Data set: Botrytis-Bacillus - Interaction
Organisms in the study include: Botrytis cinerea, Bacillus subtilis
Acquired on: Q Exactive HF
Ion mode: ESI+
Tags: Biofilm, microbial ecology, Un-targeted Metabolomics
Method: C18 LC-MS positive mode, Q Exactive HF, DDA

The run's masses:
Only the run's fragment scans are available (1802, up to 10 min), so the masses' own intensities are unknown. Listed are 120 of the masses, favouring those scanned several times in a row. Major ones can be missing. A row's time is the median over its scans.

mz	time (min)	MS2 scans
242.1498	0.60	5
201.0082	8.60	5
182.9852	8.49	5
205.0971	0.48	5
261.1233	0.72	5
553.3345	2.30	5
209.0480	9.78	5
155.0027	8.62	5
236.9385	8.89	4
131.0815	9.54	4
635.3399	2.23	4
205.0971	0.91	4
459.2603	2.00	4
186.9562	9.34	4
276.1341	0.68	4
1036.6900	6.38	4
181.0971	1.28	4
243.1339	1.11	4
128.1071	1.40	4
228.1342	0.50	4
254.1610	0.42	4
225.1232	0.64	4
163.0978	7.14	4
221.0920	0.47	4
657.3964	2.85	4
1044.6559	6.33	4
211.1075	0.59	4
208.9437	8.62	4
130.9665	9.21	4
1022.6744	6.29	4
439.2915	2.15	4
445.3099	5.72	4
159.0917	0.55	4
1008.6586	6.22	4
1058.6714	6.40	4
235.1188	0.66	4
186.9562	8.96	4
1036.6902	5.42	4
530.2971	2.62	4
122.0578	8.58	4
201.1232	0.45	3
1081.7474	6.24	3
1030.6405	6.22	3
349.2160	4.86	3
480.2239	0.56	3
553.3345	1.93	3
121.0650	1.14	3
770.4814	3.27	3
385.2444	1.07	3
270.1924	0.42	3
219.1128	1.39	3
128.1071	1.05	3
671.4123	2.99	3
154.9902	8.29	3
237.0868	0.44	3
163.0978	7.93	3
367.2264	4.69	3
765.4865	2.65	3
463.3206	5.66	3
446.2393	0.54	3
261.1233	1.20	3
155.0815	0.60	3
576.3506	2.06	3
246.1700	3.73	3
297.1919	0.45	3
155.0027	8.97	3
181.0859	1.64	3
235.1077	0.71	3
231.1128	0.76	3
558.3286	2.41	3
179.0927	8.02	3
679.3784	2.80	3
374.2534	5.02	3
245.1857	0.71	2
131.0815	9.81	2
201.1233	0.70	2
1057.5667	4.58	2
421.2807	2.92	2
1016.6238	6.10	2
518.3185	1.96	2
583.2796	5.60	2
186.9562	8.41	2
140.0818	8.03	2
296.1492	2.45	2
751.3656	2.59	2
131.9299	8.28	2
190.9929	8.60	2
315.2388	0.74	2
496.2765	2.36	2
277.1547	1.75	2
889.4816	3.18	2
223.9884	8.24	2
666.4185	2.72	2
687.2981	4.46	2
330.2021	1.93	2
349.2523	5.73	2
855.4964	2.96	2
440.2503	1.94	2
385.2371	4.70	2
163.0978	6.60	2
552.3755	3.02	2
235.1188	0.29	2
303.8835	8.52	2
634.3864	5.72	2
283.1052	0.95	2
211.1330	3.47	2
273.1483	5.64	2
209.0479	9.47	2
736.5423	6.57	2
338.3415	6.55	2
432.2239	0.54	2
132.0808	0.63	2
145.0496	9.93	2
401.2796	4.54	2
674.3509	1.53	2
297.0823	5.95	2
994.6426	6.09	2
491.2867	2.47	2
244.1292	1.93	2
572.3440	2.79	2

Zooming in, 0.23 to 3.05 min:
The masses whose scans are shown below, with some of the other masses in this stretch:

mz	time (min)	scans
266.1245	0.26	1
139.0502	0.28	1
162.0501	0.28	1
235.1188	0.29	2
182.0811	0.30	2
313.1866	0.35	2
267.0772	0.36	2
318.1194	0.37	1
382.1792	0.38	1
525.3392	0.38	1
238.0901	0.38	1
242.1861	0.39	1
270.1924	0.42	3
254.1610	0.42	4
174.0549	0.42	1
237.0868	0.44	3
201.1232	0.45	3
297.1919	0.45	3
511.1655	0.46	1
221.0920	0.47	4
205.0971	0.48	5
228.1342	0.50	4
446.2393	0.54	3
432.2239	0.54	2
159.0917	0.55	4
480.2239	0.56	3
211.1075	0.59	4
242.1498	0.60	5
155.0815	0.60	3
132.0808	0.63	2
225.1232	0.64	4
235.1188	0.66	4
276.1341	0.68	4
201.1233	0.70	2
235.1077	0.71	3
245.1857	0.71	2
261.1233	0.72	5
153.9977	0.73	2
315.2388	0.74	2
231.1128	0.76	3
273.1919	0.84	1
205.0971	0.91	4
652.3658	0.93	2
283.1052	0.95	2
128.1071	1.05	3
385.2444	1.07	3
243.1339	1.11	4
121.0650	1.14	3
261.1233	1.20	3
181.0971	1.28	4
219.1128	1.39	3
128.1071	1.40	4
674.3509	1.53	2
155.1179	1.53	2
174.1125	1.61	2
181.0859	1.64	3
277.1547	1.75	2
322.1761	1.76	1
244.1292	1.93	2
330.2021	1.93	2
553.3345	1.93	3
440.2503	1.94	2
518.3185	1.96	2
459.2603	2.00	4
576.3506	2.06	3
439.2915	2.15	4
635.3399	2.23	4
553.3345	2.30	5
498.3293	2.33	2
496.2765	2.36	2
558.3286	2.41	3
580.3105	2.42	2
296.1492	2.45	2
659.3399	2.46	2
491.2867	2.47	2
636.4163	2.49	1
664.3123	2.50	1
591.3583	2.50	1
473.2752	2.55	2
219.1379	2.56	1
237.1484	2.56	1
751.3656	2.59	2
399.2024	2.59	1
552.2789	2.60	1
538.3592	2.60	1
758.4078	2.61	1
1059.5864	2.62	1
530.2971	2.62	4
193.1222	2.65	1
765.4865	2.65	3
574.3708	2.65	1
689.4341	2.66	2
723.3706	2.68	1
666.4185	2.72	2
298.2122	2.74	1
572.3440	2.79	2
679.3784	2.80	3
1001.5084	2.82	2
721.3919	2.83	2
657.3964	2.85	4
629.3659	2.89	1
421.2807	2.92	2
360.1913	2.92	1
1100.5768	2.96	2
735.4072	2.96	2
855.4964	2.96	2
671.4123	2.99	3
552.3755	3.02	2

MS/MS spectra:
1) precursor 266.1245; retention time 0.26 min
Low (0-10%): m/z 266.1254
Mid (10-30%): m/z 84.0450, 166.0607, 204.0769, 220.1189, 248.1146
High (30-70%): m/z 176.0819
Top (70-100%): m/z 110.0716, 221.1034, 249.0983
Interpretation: Likely formula C11H15N5O3 ([M+H]+, ion C11H16N5O3+). (p = 0.91). Likely class: Carboxylic acids and derivatives.
Assigned peaks:
84.0450 C4H6NO+ loss of C7H10N4O2
110.0716 C5H8N3+ loss of C6H8N2O3
166.0607 C7H8N3O2+ loss of C4H8N2O
176.0819 C9H10N3O+ loss of C2H6N2O2
204.0769 C10H10N3O2+ loss of CH6N2O
220.1189 C10H14N5O+ loss of CH2O2
221.1034 C10H13N4O2+ loss of CH3NO
248.1146 C11H14N5O2+ loss of H2O
249.0983 C11H13N4O3+ loss of NH3
266.1254 C11H16N5O3+ (precursor)
Ranked candidates:
NC(=O)CCC1NC(=O)C(Cc2cnc[nH]2)NC1=O as [M+H]+ (in silico), p=0.19
glutaminylhistidine, NC(=O)CCC(N)C(=O)NC(Cc1cnc[nH]1)C(=O)O as [M+H-H2O]+, p=0.04
other, p=0.77

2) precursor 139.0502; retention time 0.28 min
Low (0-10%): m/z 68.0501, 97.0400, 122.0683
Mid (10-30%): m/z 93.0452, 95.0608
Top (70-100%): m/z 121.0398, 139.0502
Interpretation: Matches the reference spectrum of Urocanic acid. Formula C6H6N2O2, ion [M+H]+, structure O=C(O)C=Cc1cnc[nH]1. Compound class: Organoheterocyclic compounds / Azoles.
Assigned peaks:
68.0501 C4H6N+ loss of C2HNO2
93.0452 C5H5N2+ loss of CH2O2
95.0608 C5H7N2+ loss of CO2
97.0400 C4H5N2O+ loss of C2H2O
121.0398 C6H5N2O+ loss of H2O
139.0502 C6H7N2O2+ (precursor)

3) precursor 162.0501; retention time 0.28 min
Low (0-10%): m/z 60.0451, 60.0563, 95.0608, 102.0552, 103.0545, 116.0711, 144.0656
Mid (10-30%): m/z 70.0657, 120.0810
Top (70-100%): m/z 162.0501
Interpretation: By mass alone: 103.0545 C8H7+, 95.0608 C5H7N2+.

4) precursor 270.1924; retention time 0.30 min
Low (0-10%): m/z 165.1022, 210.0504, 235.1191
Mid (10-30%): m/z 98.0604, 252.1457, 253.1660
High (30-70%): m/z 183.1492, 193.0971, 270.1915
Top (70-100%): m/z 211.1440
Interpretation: Tentative composition C12H24N5O2+. (p = 0.61).
Assigned peaks:
98.0604 C5H8NO+ loss of C7H16N4O
165.1022 C9H13N2O+ loss of C3H11N3O
183.1492 C10H19N2O+ loss of C2H5N3O
211.1440 C11H19N2O2+ loss of CH5N3
253.1660 C12H21N4O2+ loss of NH3
270.1915 C12H24N5O2+ (precursor)
Ranked candidates for C12H23N5O2 [M+H]+:
cyclo(L-Leu-Arg), CC(C)CC1NC(=O)C(CCCNC(=N)N)NC1=O, p=0.27
CCC(C)C1NC(=O)C(CCCNC(=N)N)NC1=O (in silico), p=0.03
other, p=0.70

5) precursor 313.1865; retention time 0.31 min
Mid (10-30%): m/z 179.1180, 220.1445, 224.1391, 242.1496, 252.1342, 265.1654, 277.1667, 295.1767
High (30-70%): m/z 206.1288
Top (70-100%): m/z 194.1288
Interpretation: Likely formula C14H24N4O4 ([M+H]+, ion C14H25N4O4+). (p = 0.91). Likely class: Carboxylic acids and derivatives.
Assigned peaks:
179.1180 C10H15N2O+ loss of C4H10N2O3
194.1288 C10H16N3O+ loss of C4H9NO3
206.1288 C11H16N3O+ loss of C3H9NO3
220.1445 C12H18N3O+ loss of C2H7NO3
224.1391 C11H18N3O2+ loss of C3H7NO2
242.1496 C11H20N3O3+ loss of C3H5NO
252.1342 C12H18N3O3+ loss of C2H7NO
265.1654 C13H21N4O2+ loss of CH4O2
277.1667 C14H21N4O2+ loss of 2 H2O
295.1767 C14H23N4O3+ loss of H2O

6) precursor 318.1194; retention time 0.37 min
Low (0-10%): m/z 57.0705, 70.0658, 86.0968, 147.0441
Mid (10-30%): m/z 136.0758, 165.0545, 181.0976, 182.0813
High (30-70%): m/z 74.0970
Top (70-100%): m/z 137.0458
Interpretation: By mass alone: 137.0458 C5H5N4O+, 136.0758 C8H10NO+, 74.0970 C4H12N+. Commonly read as 136.0758 (tyrosine immonium), though other structures fit. Tentative formulas, best first: C14H16N5O4+ 0.45; C14H24NO3S2+ 0.34.

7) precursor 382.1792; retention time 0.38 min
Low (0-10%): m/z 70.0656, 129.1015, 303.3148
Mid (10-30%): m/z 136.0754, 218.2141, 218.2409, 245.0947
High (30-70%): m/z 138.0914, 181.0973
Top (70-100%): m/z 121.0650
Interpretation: Tentative composition C18H28N3O4S+. (p = 0.72).
Assigned peaks:
70.0656 C4H8N+
121.0650 C8H9O+
129.1015 C6H13N2O+
136.0754 C8H10NO+
138.0914 C8H12NO+
181.0973 C9H13N2O2+

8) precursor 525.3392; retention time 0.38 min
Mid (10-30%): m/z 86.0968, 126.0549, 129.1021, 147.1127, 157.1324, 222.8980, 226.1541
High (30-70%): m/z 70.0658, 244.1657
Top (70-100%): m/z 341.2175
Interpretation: Likely formula C25H44N6O6 ([M+H]+, ion C25H45N6O6+). (p = 0.98). Likely class: Polypeptides.
Assigned peaks:
70.0658 C4H8N+
86.0968 C5H12N+
126.0549 C6H8NO2+
129.1021 C6H13N2O+
147.1127 C6H15N2O2+
226.1541 C9H18N6O+•
244.1657 C11H22N3O3+
Ranked candidates for C25H44N6O6 [M+H]+:
CCC(C)C(NC(=O)C(C)N)C(=O)N1CCCC1C(=O)N1CCCC1C(=O)NC(CCCCN)C(=O)O (in silico), p=0.15
CC(C)CC(NC(=O)C(C)N)C(=O)N1CCCC1C(=O)N1CCCC1C(=O)NC(CCCCN)C(=O)O (in silico), p=0.09
other, p=0.76

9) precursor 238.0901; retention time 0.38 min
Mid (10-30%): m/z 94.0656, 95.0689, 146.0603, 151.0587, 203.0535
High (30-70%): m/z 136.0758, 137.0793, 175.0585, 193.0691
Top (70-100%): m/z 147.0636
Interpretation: Composition C11H13N2O4+; not identified further. The selected precursor is its M+1 isotope peak.

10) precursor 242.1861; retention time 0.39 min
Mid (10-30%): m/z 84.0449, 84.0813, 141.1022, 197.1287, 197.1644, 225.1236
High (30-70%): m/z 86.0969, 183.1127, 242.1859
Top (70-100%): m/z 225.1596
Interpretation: Composition C12H24N3O2+; not identified further. (p = 0.94). Likely class: Carboximidic acids and derivatives.
Assigned peaks:
84.0449 C4H6NO+ loss of C8H18N2O
84.0813 C5H10N+ loss of C7H14N2O2
86.0969 C5H12N+ loss of C7H12N2O2
141.1022 C7H13N2O+ loss of C5H11NO
183.1127 C9H15N2O2+ loss of C3H9N
197.1287 C10H17N2O2+ loss of C2H7N
197.1644 C11H21N2O+ loss of CH3NO
225.1596 C12H21N2O2+ loss of NH3
242.1859 C12H24N3O2+ (precursor)
Ranked candidates for C12H23N3O2 [M+H]+:
3-(4-aminobutyl)-6-(2-methylpropyl)piperazine-2,5-dione, CC(C)CC1NC(=O)C(CCCCN)NC1=O, p=0.24
3-(4-aminobutyl)-6-[(2S)-butan-2-yl]piperazine-2,5-dione, CCC(C)C1NC(=O)C(CCCCN)NC1=O (in silico), p=0.04
other, p=0.72

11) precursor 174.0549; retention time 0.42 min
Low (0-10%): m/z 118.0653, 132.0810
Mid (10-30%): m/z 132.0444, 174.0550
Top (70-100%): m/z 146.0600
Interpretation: Composition C10H8NO2+; not identified further. Possibly formed in the source. (p = 1.00).
Assigned peaks:
118.0653 C8H8N+ loss of C2O2
132.0444 C8H6NO+ loss of C2H2O
146.0600 C9H8NO+ loss of CO
174.0550 C10H8NO2+ (precursor)

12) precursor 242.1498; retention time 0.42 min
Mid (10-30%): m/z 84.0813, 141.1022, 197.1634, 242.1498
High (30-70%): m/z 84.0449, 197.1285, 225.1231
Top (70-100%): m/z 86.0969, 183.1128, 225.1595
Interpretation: Composition C11H20N3O3+; not identified further. (p = 0.99). Likely class: Carboxylic acids and derivatives.
Assigned peaks:
84.0449 C4H6NO+ loss of C7H14N2O2
84.0813 C5H10N+ loss of C6H10N2O3
86.0969 C5H12N+ loss of C6H8N2O3
141.1022 C7H13N2O+ loss of C4H7NO2
183.1128 C9H15N2O2+ loss of C2H5NO
197.1285 C10H17N2O2+ loss of CH3NO
225.1231 C11H17N2O3+ loss of NH3
242.1498 C11H20N3O3+ (precursor)

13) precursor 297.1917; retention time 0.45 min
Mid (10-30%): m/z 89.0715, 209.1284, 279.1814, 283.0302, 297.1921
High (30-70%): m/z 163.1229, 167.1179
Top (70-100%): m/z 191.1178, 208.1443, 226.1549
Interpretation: Tentative composition C14H25N4O3+. (p = 0.80).
Assigned peaks:
89.0715 C3H9N2O+
163.1229 C10H15N2+ loss of C4H10N2O3
167.1179 C9H15N2O+ loss of C5H10N2O2
191.1178 C11H15N2O+ loss of C3H10N2O2
208.1443 C11H18N3O+ loss of C3H7NO2
209.1284 C11H17N2O2+ loss of C3H8N2O
226.1549 C11H20N3O2+ loss of C3H5NO
279.1814 C14H23N4O2+ loss of H2O
297.1921 C14H25N4O3+ (precursor)

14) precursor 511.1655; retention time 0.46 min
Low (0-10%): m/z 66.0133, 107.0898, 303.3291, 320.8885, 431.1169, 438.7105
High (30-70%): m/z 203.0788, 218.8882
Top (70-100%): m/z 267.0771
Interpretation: Likely formula C10H16N2O3S ([2M+Na]+, ion C20H32N4NaO6S2+). (p = 0.89). Likely class: Carboxylic acids and derivatives. Another ion of the same compound would help confirm this.
Assigned peaks:
203.0788 C9H12N2NaO2+

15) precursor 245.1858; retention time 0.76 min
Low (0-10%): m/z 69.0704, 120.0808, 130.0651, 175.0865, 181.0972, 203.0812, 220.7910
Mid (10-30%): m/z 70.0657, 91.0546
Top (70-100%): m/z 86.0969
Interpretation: Tentatively H-Leu-Ile-OH, CCC(C)C(NC(=O)C(N)CC(C)C)C(=O)O or a related isomer (C12H24N2O3, [M+H]+). (p = 0.55). Likely class: Carboxylic acids and derivatives.
Assigned peaks:
70.0657 C4H8N+ loss of C8H17NO3
86.0969 C5H12N+ loss of C7H13NO3
91.0546 C7H7+
120.0808 C8H10N+
130.0651 C9H8N+

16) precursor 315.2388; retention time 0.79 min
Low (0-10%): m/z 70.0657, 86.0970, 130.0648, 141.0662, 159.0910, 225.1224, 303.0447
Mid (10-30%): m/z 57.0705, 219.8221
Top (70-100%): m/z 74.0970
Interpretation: By mass alone: 86.0970 C5H12N+, 74.0970 C4H12N+. Tentative formulas, best first: C15H31N4O3+ 0.18.

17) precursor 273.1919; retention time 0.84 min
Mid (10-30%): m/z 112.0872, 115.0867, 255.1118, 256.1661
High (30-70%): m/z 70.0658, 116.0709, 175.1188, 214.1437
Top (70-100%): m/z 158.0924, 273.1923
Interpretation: Tentatively Arg-C6:0, CCCCCC(=O)NC(CCCNC(=N)N)C(=O)O or a related isomer (C12H24N4O3, [M+H]+). This structure is predicted, not taken from a compound database. (p = 0.65). Likely class: Carboxylic acids and derivatives.
Assigned peaks:
70.0658 C4H8N+
112.0872 C5H10N3+ loss of C7H15NO3
115.0867 C5H11N2O+ loss of C7H14N2O2
116.0709 C5H10NO2+ loss of C7H15N3O
158.0924 C6H12N3O2+ loss of C6H13NO
175.1188 C6H15N4O2+ loss of C6H10O
214.1437 C11H20NO3+ loss of CH5N3
256.1661 C12H22N3O3+ loss of NH3
273.1923 C12H25N4O3+ (precursor)

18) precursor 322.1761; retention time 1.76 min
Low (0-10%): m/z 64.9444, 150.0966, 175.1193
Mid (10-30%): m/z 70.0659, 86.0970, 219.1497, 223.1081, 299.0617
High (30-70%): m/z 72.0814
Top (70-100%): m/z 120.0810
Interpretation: [M+H]+ of C16H23N3O4; probably Val-Phe-Gly, CC(C)C(N)C(=O)NC(Cc1ccccc1)C(=O)NCC(=O)O or a near isomer. (p = 0.71). Likely class: Polypeptides.
Assigned peaks:
70.0659 C4H8N+
72.0814 C4H10N+
86.0970 C5H12N+
120.0810 C8H10N+
219.1497 C13H19N2O+ loss of C3H5NO3
223.1081 C11H15N2O3+ loss of C5H9NO

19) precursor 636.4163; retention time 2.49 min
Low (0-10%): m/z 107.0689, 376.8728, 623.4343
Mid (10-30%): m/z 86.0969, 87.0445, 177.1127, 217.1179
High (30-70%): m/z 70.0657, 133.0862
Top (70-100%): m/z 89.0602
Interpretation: Tentative composition C28H62NO14+. (p = 0.60).
Assigned peaks:
87.0445 C4H7O2+
89.0602 C4H9O2+
133.0862 C6H13O3+
177.1127 C8H17O4+

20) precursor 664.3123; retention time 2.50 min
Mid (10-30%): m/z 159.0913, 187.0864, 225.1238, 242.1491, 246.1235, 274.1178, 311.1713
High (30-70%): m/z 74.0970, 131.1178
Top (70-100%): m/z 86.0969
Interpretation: Likely formula C30H45N7O8S ([M+H]+, ion C30H46N7O8S+). (p = 0.96). Likely class: Polypeptides.
Assigned peaks:
74.0970 C4H12N+
86.0969 C5H12N+
131.1178 C6H15N2O+
159.0913 C10H11N2+
187.0864 C11H11N2O+
225.1238 C11H17N2O3+
242.1491 C9H18N6O2+•
246.1235 C13H16N3O2+
274.1178 C6H20N5O5S+
Ranked candidates for C30H45N7O8S [M+H]+:
CSCCC(NC(=O)C(Cc1c[nH]c2ccccc12)NC(=O)C(CO)NC(=O)C(CCC(N)=O)NC(=O)C(N)CC(C)C)C(=O)O (in silico), p=0.21
other, p=0.79

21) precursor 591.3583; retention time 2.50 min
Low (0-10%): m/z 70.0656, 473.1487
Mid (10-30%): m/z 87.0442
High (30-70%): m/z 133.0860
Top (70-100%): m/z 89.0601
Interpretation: HO-PEG13-OH, OCCOCCOCCOCCOCCOCCOCCOCCOCCOCCOCCOCCOCCO; C26H54O14, [M+H]+. No standard was run. (p = 0.95). Likely class: Organooxygen compounds.
Assigned peaks:
87.0442 C4H7O2+
89.0601 C4H9O2+
133.0860 C6H13O3+
Ranked candidates for C26H54O14 [M+H]+:
HO-PEG13-OH, OCCOCCOCCOCCOCCOCCOCCOCCOCCOCCOCCOCCOCCO, p=0.95
other, p=0.05

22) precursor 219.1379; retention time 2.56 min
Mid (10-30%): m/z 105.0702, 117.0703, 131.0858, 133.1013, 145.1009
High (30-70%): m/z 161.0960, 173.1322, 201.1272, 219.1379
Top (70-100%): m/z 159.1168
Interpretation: Composition C14H19O2+; not identified further. (p = 1.00).
Assigned peaks:
105.0702 C8H9+ loss of C6H10O2
117.0703 C9H9+ loss of C5H10O2
131.0858 C10H11+ loss of C4H8O2
133.1013 C10H13+ loss of C4H6O2
145.1009 C11H13+ loss of C3H6O2
159.1168 C12H15+ loss of C2H4O2
161.0960 C11H13O+ loss of C3H6O
173.1322 C13H17+ loss of CH2O2
201.1272 C14H17O+ loss of H2O
219.1379 C14H19O2+ (precursor)

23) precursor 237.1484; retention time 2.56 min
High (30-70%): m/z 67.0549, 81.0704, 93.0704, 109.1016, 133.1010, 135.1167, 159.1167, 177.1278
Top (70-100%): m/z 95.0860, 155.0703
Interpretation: Composition C14H21O3+; not identified further. (p = 1.00).
Assigned peaks:
67.0549 C5H7+ loss of C9H14O3
81.0704 C6H9+ loss of C8H12O3
93.0704 C7H9+ loss of C7H12O3
95.0860 C7H11+ loss of C7H10O3
109.1016 C8H13+ loss of C6H8O3
133.1010 C10H13+ loss of C4H8O3
135.1167 C10H15+ loss of C4H6O3
155.0703 C8H11O3+ loss of C6H10
159.1167 C12H15+ loss of C2H6O3
177.1278 C12H17O+ loss of C2H4O2

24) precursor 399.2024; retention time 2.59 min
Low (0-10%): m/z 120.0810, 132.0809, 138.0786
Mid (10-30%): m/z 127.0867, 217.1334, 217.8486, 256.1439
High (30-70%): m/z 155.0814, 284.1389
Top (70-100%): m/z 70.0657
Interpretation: Likely formula C21H26N4O4 ([M+H]+, ion C21H27N4O4+). (p = 0.95).
Assigned peaks:
70.0657 C4H8N+
120.0810 C8H10N+
127.0867 C6H11N2O+
132.0809 C9H10N+
155.0814 C7H11N2O2+
217.1334 C13H17N2O+ loss of C8H10N2O3
256.1439 C15H18N3O+ loss of C6H9NO3
284.1389 C16H18N3O2+ loss of C5H9NO2

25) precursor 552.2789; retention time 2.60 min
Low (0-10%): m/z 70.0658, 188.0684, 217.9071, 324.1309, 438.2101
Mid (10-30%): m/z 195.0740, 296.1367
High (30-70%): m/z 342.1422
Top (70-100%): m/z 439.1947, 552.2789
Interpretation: Likely formula C27H39N5O6 ([M+Na]+, ion C27H39N5NaO6+). (p = 0.94).
Assigned peaks:
195.0740 C7H12N2NaO3+
324.1309 C13H18N5O5+
439.1947 C21H28N4NaO5+ loss of C6H11NO
552.2789 C27H39N5NaO6+ (precursor)
Ranked candidates for C27H39N5O6 [M+Na]+:
CCC(C)C(NC(=O)C1CCCN1C(=O)C(Cc1ccccc1)NC(=O)CNC(=O)C1CCCN1)C(=O)O (in silico), p=0.07
CCC(C)C(NC(=O)C1CCCN1C(=O)C(Cc1ccccc1)NC(=O)C1CCCN1C(=O)CN)C(=O)O, p=0.04
CC(C)CC(NC(=O)C1CCCN1C(=O)C(Cc1ccccc1)NC(=O)CNC(=O)C1CCCN1)C(=O)O (in silico), p=0.03
other, p=0.86

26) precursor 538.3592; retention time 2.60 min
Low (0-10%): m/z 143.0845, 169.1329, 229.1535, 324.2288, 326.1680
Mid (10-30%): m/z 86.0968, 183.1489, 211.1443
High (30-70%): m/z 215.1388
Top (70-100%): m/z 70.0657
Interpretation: Likely formula C27H47N5O6 ([M+H]+, ion C27H48N5O6+). (p = 0.99). Likely class: Polypeptides.
Assigned peaks:
70.0657 C4H8N+
86.0968 C5H12N+
183.1489 C10H19N2O+
211.1443 C11H19N2O2+
215.1388 C10H19N2O3+
324.2288 C17H30N3O3+

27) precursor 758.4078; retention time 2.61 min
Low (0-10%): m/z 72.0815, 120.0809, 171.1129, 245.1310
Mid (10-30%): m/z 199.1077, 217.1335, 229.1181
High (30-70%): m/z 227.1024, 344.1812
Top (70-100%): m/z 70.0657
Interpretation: Likely formula C37H55N7O10 ([M+H]+, ion C37H56N7O10+). (p = 0.99). Likely class: Carboxylic acids and derivatives.
Assigned peaks:
70.0657 C4H8N+
72.0815 C4H10N+
120.0809 C8H10N+
171.1129 C8H15N2O2+
199.1077 C9H15N2O3+
217.1335 C13H17N2O+
227.1024 C10H15N2O4+
229.1181 C10H17N2O4+
344.1812 C15H26N3O6+
Ranked candidates for C37H55N7O10 [M+H]+:
CC(NC(=O)C(N)C(C)C)C(=O)N1CCCC1C(=O)NC(Cc1ccccc1)C(=O)N1CCCC1C(=O)NC(CCC(=O)O)C(=O)NC(C(=O)O)C(C)C (in silico), p=0.19
other, p=0.81

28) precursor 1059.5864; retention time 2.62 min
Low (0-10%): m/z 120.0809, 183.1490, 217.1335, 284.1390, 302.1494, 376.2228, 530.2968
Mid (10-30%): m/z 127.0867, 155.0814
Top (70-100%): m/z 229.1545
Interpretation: Composition C54H79N10O12+; not identified further. (p = 0.96). Likely class: Polypeptides.
Assigned peaks:
120.0809 C8H10N+
127.0867 C6H11N2O+
155.0814 C7H11N2O2+
229.1545 C11H21N2O3+
284.1390 C16H18N3O2+
376.2228 C20H30N3O4+

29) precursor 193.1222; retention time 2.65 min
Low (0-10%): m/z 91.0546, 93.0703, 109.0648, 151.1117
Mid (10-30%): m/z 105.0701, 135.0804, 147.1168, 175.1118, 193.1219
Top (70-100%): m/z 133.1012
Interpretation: Composition C12H17O2+; not identified further. (p = 1.00).
Assigned peaks:
91.0546 C7H7+ loss of C5H10O2
93.0703 C7H9+ loss of C5H8O2
105.0701 C8H9+ loss of C4H8O2
109.0648 C7H9O+ loss of C5H8O
133.1012 C10H13+ loss of C2H4O2
135.0804 C9H11O+ loss of C3H6O
147.1168 C11H15+ loss of CH2O2
151.1117 C10H15O+ loss of C2H2O
175.1118 C12H15O+ loss of H2O
193.1219 C12H17O2+ (precursor)

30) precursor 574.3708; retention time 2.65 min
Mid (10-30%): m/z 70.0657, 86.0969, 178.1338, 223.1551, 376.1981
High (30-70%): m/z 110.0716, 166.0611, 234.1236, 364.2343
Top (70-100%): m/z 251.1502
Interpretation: Likely formula C29H47N7O5 ([M+H]+, ion C29H48N7O5+). (p = 0.90). Likely class: Carboxylic acids and derivatives.
Assigned peaks:
70.0657 C4H8N+
86.0969 C5H12N+
110.0716 C5H8N3+
166.0611 C7H8N3O2+
178.1338 C10H16N3+
234.1236 C12H16N3O2+
251.1502 C12H19N4O2+
364.2343 C18H30N5O3+
376.1981 C18H26N5O4+ loss of C11H22N2O

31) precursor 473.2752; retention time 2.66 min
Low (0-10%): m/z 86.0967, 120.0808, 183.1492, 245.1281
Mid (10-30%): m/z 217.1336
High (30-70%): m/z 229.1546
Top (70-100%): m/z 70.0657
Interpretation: Composition C25H37N4O5+; not identified further. (p = 0.94). Likely class: Polypeptides.
Assigned peaks:
70.0657 C4H8N+
120.0808 C8H10N+
217.1336 C13H17N2O+
229.1546 C11H21N2O3+
245.1281 C14H17N2O2+

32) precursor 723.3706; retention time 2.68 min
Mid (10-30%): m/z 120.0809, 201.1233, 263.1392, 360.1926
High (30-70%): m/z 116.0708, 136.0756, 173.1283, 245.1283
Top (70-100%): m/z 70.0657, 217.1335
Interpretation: Likely formula C37H50N6O9 ([M+H]+, ion C37H51N6O9+). (p = 0.99).
Assigned peaks:
70.0657 C4H8N+
116.0708 C5H10NO2+
120.0809 C8H10N+
136.0756 C8H10NO+
173.1283 C8H17N2O2+
201.1233 C9H17N2O3+
217.1335 C13H17N2O+
245.1283 C14H17N2O2+
263.1392 C14H19N2O3+
360.1926 C19H26N3O4+

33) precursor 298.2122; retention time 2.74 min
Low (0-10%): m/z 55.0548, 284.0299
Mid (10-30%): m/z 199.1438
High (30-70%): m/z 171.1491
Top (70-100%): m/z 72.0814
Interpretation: Tentative formulas, best first: C15H28N3O3+ 0.83. If right, neutral C15H27N3O3, [M+H]+. Under C15H28N3O3+: assigned product ions: 199.1438 C10H19N2O2+, 171.1491 C9H19N2O+, 72.0814 C4H10N+, 55.0548 C4H7+.

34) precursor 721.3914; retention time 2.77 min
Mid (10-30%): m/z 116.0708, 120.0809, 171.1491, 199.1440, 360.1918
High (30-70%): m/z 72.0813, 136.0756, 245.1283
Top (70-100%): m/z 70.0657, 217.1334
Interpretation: Likely formula C38H52N6O8 ([M+H]+, ion C38H53N6O8+). (p = 0.99).
Assigned peaks:
70.0657 C4H8N+
72.0813 C4H10N+
116.0708 C5H10NO2+
120.0809 C8H10N+
136.0756 C8H10NO+
171.1491 C9H19N2O+
199.1440 C10H19N2O2+
217.1334 C13H17N2O+
245.1283 C14H17N2O2+
360.1918 C19H26N3O4+

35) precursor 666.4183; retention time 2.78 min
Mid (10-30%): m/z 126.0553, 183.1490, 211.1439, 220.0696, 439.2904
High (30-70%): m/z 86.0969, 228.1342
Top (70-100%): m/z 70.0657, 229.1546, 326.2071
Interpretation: Likely formula C32H55N7O8 ([M+H]+, ion C32H56N7O8+). (p = 0.98). Likely class: Polypeptides.
Assigned peaks:
70.0657 C4H8N+
86.0969 C5H12N+
126.0553 C6H8NO2+
183.1490 C10H19N2O+
211.1439 C11H19N2O2+
228.1342 C10H18N3O3+
229.1546 C11H21N2O3+
326.2071 C16H28N3O4+

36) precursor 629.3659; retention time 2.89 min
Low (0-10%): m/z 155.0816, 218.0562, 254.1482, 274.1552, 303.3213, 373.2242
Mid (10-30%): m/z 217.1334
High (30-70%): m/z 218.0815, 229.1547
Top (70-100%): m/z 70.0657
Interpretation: Likely formula C32H48N6O7 ([M+H]+, ion C32H49N6O7+). (p = 0.94). Likely class: Polypeptides.
Assigned peaks:
70.0657 C4H8N+
155.0816 C7H11N2O2+
217.1334 C13H17N2O+
218.0562 C10H8N3O3+
218.0815 C12H12NO3+
229.1547 C11H21N2O3+
274.1552 C15H20N3O2+
373.2242 C20H29N4O3+

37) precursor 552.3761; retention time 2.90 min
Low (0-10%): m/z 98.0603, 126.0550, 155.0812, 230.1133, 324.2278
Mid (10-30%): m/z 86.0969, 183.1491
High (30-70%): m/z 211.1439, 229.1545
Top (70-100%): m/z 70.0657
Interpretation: Likely formula C28H49N5O6 ([M+H]+, ion C28H50N5O6+). (p = 0.93). Likely class: Carboxylic acids and derivatives.
Assigned peaks:
70.0657 C4H8N+
86.0969 C5H12N+
183.1491 C10H19N2O+
211.1439 C11H19N2O2+
229.1545 C11H21N2O3+
324.2278 C17H30N3O3+
Ranked candidates for C28H49N5O6 [M+H]+:
CC(C)CC(N)C(=O)N1CCCC1C(=O)NC(CC(C)C)C(=O)N1CCCC1C(=O)NC(CC(C)C)C(=O)O, p=0.23
CCC(C)C(N)C(=O)N1CCCC1C(=O)NC(C(=O)N1CCCC1C(=O)NC(C(=O)O)C(C)CC)C(C)CC (in silico), p=0.08
other, p=0.69

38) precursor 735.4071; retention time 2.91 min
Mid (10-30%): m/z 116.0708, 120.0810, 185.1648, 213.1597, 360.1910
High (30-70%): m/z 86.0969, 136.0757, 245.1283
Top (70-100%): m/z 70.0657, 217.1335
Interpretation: Likely formula C39H54N6O8 ([M+H]+, ion C39H55N6O8+). (p = 0.97). Likely class: Polypeptides.
Assigned peaks:
70.0657 C4H8N+
86.0969 C5H12N+
116.0708 C5H10NO2+
120.0810 C8H10N+
136.0757 C8H10NO+
185.1648 C10H21N2O+
213.1597 C11H21N2O2+
217.1335 C13H17N2O+
245.1283 C14H17N2O2+
360.1910 C17H24N6O3+•
Ranked candidates for C39H54N6O8 [M+H]+:
CC(C)CC(N)C(=O)NC(C(=O)NC(Cc1ccc(O)cc1)C(=O)N1CCCC1C(=O)NC(Cc1ccccc1)C(=O)N1CCCC1C(=O)O)C(C)C, p=0.51
other, p=0.49

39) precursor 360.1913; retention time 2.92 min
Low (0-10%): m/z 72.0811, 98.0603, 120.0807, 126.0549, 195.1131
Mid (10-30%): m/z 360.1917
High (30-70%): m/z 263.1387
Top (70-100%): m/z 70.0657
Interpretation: Tentatively Pro-Pro-Phe, O=C(O)C(Cc1ccccc1)NC(=O)C1CCCN1C(=O)C1CCCN1 or a related isomer (C19H25N3O4, [M+H]+). (p = 0.52). Likely class: Polypeptides.
Assigned peaks:
70.0657 C4H8N+
98.0603 C5H8NO+
126.0549 C6H8NO2+
263.1387 C14H19N2O3+ loss of C5H7NO
360.1917 C19H26N3O4+ (precursor)
Ranked candidates for C19H25N3O4 [M+H]+:
Pro-Pro-Phe, O=C(O)C(Cc1ccccc1)NC(=O)C1CCCN1C(=O)C1CCCN1, p=0.42
other, p=0.58

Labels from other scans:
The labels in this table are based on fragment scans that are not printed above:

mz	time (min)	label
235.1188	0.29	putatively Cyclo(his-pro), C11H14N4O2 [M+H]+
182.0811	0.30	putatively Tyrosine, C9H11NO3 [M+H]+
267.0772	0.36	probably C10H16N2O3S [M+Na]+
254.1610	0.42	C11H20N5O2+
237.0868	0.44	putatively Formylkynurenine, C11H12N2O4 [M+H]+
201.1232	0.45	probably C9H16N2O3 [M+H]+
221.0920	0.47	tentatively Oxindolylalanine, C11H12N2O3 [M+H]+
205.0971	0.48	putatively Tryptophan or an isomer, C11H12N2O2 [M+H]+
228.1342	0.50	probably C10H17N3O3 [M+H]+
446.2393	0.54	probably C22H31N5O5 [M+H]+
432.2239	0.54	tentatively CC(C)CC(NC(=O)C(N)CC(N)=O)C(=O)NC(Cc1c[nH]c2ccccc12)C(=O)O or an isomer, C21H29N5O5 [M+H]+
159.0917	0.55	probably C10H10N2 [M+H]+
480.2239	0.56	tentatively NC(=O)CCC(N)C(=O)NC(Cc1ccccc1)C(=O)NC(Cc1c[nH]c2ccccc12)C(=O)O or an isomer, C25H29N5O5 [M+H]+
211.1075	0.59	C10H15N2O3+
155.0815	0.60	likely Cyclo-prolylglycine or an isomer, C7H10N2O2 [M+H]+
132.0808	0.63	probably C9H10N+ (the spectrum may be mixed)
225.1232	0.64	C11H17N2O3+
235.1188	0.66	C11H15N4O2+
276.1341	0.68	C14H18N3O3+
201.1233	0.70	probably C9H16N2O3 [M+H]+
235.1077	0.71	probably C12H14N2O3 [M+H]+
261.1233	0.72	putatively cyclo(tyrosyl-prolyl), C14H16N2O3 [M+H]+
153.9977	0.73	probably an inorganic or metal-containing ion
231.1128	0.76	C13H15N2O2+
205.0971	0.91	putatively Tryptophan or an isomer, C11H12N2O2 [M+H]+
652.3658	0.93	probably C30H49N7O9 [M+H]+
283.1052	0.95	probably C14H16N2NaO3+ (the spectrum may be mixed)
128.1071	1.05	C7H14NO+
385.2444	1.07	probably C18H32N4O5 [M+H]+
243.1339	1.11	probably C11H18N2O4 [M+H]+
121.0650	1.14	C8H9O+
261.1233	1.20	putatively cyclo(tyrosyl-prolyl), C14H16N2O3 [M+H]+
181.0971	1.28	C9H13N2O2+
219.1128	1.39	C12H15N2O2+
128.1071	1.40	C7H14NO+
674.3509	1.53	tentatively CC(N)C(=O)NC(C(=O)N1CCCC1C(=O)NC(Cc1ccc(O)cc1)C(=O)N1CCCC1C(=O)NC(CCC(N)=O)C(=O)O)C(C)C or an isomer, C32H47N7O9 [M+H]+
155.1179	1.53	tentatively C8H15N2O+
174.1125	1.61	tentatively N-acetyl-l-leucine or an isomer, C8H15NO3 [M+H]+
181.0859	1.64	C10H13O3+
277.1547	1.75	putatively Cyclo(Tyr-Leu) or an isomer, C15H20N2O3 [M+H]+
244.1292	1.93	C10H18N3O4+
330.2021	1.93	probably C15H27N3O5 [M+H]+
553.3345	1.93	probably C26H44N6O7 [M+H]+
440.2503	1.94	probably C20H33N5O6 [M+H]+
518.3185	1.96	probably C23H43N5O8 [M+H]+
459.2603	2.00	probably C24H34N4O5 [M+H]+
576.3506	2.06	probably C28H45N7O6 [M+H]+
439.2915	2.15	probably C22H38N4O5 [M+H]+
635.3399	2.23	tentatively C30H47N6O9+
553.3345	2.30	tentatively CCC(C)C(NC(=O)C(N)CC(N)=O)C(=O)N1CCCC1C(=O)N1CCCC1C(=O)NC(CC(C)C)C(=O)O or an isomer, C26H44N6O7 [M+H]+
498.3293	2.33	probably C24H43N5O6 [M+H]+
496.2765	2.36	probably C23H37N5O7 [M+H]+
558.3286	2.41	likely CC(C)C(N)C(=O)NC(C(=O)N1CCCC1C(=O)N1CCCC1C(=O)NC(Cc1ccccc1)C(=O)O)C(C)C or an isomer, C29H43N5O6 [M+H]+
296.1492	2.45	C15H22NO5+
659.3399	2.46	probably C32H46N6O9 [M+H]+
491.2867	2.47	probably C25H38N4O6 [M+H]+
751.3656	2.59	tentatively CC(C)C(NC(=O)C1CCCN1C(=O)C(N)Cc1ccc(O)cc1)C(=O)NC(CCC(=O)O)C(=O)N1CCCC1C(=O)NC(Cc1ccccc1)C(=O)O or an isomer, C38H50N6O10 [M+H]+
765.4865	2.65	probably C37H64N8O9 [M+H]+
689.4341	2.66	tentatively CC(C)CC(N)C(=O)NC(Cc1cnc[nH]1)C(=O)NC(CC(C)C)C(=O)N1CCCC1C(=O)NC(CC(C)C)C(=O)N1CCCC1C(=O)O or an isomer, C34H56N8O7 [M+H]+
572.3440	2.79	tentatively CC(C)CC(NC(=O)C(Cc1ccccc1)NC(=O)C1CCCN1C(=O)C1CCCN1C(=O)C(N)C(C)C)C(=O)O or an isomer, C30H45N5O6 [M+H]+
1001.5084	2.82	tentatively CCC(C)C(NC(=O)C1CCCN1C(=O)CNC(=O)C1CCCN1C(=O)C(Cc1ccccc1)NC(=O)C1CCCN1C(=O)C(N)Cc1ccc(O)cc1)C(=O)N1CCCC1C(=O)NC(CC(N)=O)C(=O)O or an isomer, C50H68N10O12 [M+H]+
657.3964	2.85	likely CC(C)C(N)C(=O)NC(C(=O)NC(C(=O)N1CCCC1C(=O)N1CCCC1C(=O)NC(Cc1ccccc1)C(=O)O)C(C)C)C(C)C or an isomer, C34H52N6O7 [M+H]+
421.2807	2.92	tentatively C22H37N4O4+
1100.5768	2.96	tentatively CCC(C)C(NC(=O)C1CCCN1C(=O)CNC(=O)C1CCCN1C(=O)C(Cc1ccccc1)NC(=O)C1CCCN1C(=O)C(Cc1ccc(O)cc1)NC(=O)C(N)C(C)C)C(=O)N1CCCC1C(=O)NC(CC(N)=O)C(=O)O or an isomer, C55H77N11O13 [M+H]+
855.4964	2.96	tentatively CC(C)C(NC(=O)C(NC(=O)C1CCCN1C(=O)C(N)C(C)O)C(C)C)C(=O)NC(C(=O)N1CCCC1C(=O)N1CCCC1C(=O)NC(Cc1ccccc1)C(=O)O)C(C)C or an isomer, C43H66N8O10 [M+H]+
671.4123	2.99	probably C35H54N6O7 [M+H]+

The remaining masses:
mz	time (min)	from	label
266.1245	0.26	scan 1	probably C11H15N5O3 [M+H]+
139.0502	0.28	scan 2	putatively Urocanic acid, C6H6N2O2 [M+H]+
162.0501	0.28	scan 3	unknown
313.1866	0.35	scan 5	probably C14H24N4O4 [M+H]+
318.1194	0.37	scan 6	unknown
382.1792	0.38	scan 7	tentatively C18H28N3O4S+
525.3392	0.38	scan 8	probably C25H44N6O6 [M+H]+
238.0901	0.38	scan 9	perhaps an isotope peak of C11H13N2O4+
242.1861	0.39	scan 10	C12H24N3O2+
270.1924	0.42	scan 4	tentatively C12H24N5O2+
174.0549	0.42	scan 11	C10H8NO2+
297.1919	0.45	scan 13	tentatively C14H25N4O3+
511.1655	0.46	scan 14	probably C10H16N2O3S [2M+Na]+
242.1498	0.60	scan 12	C11H20N3O3+
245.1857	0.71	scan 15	tentatively H-Leu-Ile-OH or an isomer, C12H24N2O3 [M+H]+
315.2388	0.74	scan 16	unknown
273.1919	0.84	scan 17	tentatively Arg-C6:0 or an isomer, C12H24N4O3 [M+H]+
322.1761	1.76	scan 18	likely Val-Phe-Gly or an isomer, C16H23N3O4 [M+H]+
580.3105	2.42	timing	probably [M+Na]+ of the molecule that gives 558.3286 (C29H43N5O6)
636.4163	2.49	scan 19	tentatively C28H62NO14+
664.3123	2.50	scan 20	probably C30H45N7O8S [M+H]+
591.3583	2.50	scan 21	HO-PEG13-OH, C26H54O14 [M+H]+, usually a lab contaminant
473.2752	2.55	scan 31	C25H37N4O5+
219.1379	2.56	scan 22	C14H19O2+
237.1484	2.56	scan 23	C14H21O3+
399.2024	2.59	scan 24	probably C21H26N4O4 [M+H]+
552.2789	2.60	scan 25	probably C27H39N5O6 [M+Na]+
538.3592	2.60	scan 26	probably C27H47N5O6 [M+H]+
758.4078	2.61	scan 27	probably C37H55N7O10 [M+H]+
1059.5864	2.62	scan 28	C54H79N10O12+
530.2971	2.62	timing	probably [M+H]+ of the molecule that gives 552.2789 (C27H39N5O6)
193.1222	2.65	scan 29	C12H17O2+
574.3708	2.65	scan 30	probably C29H47N7O5 [M+H]+
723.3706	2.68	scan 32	probably C37H50N6O9 [M+H]+
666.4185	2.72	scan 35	probably C32H55N7O8 [M+H]+
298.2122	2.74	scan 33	unknown
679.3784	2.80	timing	probably [M+Na]+ of the molecule that gives 657.3964 (C34H52N6O7)
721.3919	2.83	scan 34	probably C38H52N6O8 [M+H]+
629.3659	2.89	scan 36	probably C32H48N6O7 [M+H]+
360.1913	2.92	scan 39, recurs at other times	tentatively Pro-Pro-Phe or an isomer, C19H25N3O4 [M+H]+ (perhaps background, or a peak's tail)
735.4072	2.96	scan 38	probably C39H54N6O8 [M+H]+
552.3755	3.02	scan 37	probably C28H49N5O6 [M+H]+

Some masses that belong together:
- At 2.41 min, 2 masses probably come from one molecule, likely CC(C)C(N)C(=O)NC(C(=O)N1CCCC1C(=O)N1CCCC1C(=O)NC(Cc1ccccc1)C(=O)O)C(C)C or an isomer (C29H43N5O6): 558.3286 [M+H]+ and 580.3105 [M+Na]+.
- At 2.60 min, 2 masses probably come from one molecule, C27H39N5O6: 552.2789 [M+Na]+ and 530.2971 [M+H]+.
- At 2.85 min, 2 masses probably come from one molecule, likely CC(C)C(N)C(=O)NC(C(=O)NC(C(=O)N1CCCC1C(=O)N1CCCC1C(=O)NC(Cc1ccccc1)C(=O)O)C(C)C)C(C)C or an isomer (C34H52N6O7): 657.3964 [M+H]+ and 679.3784 [M+Na]+.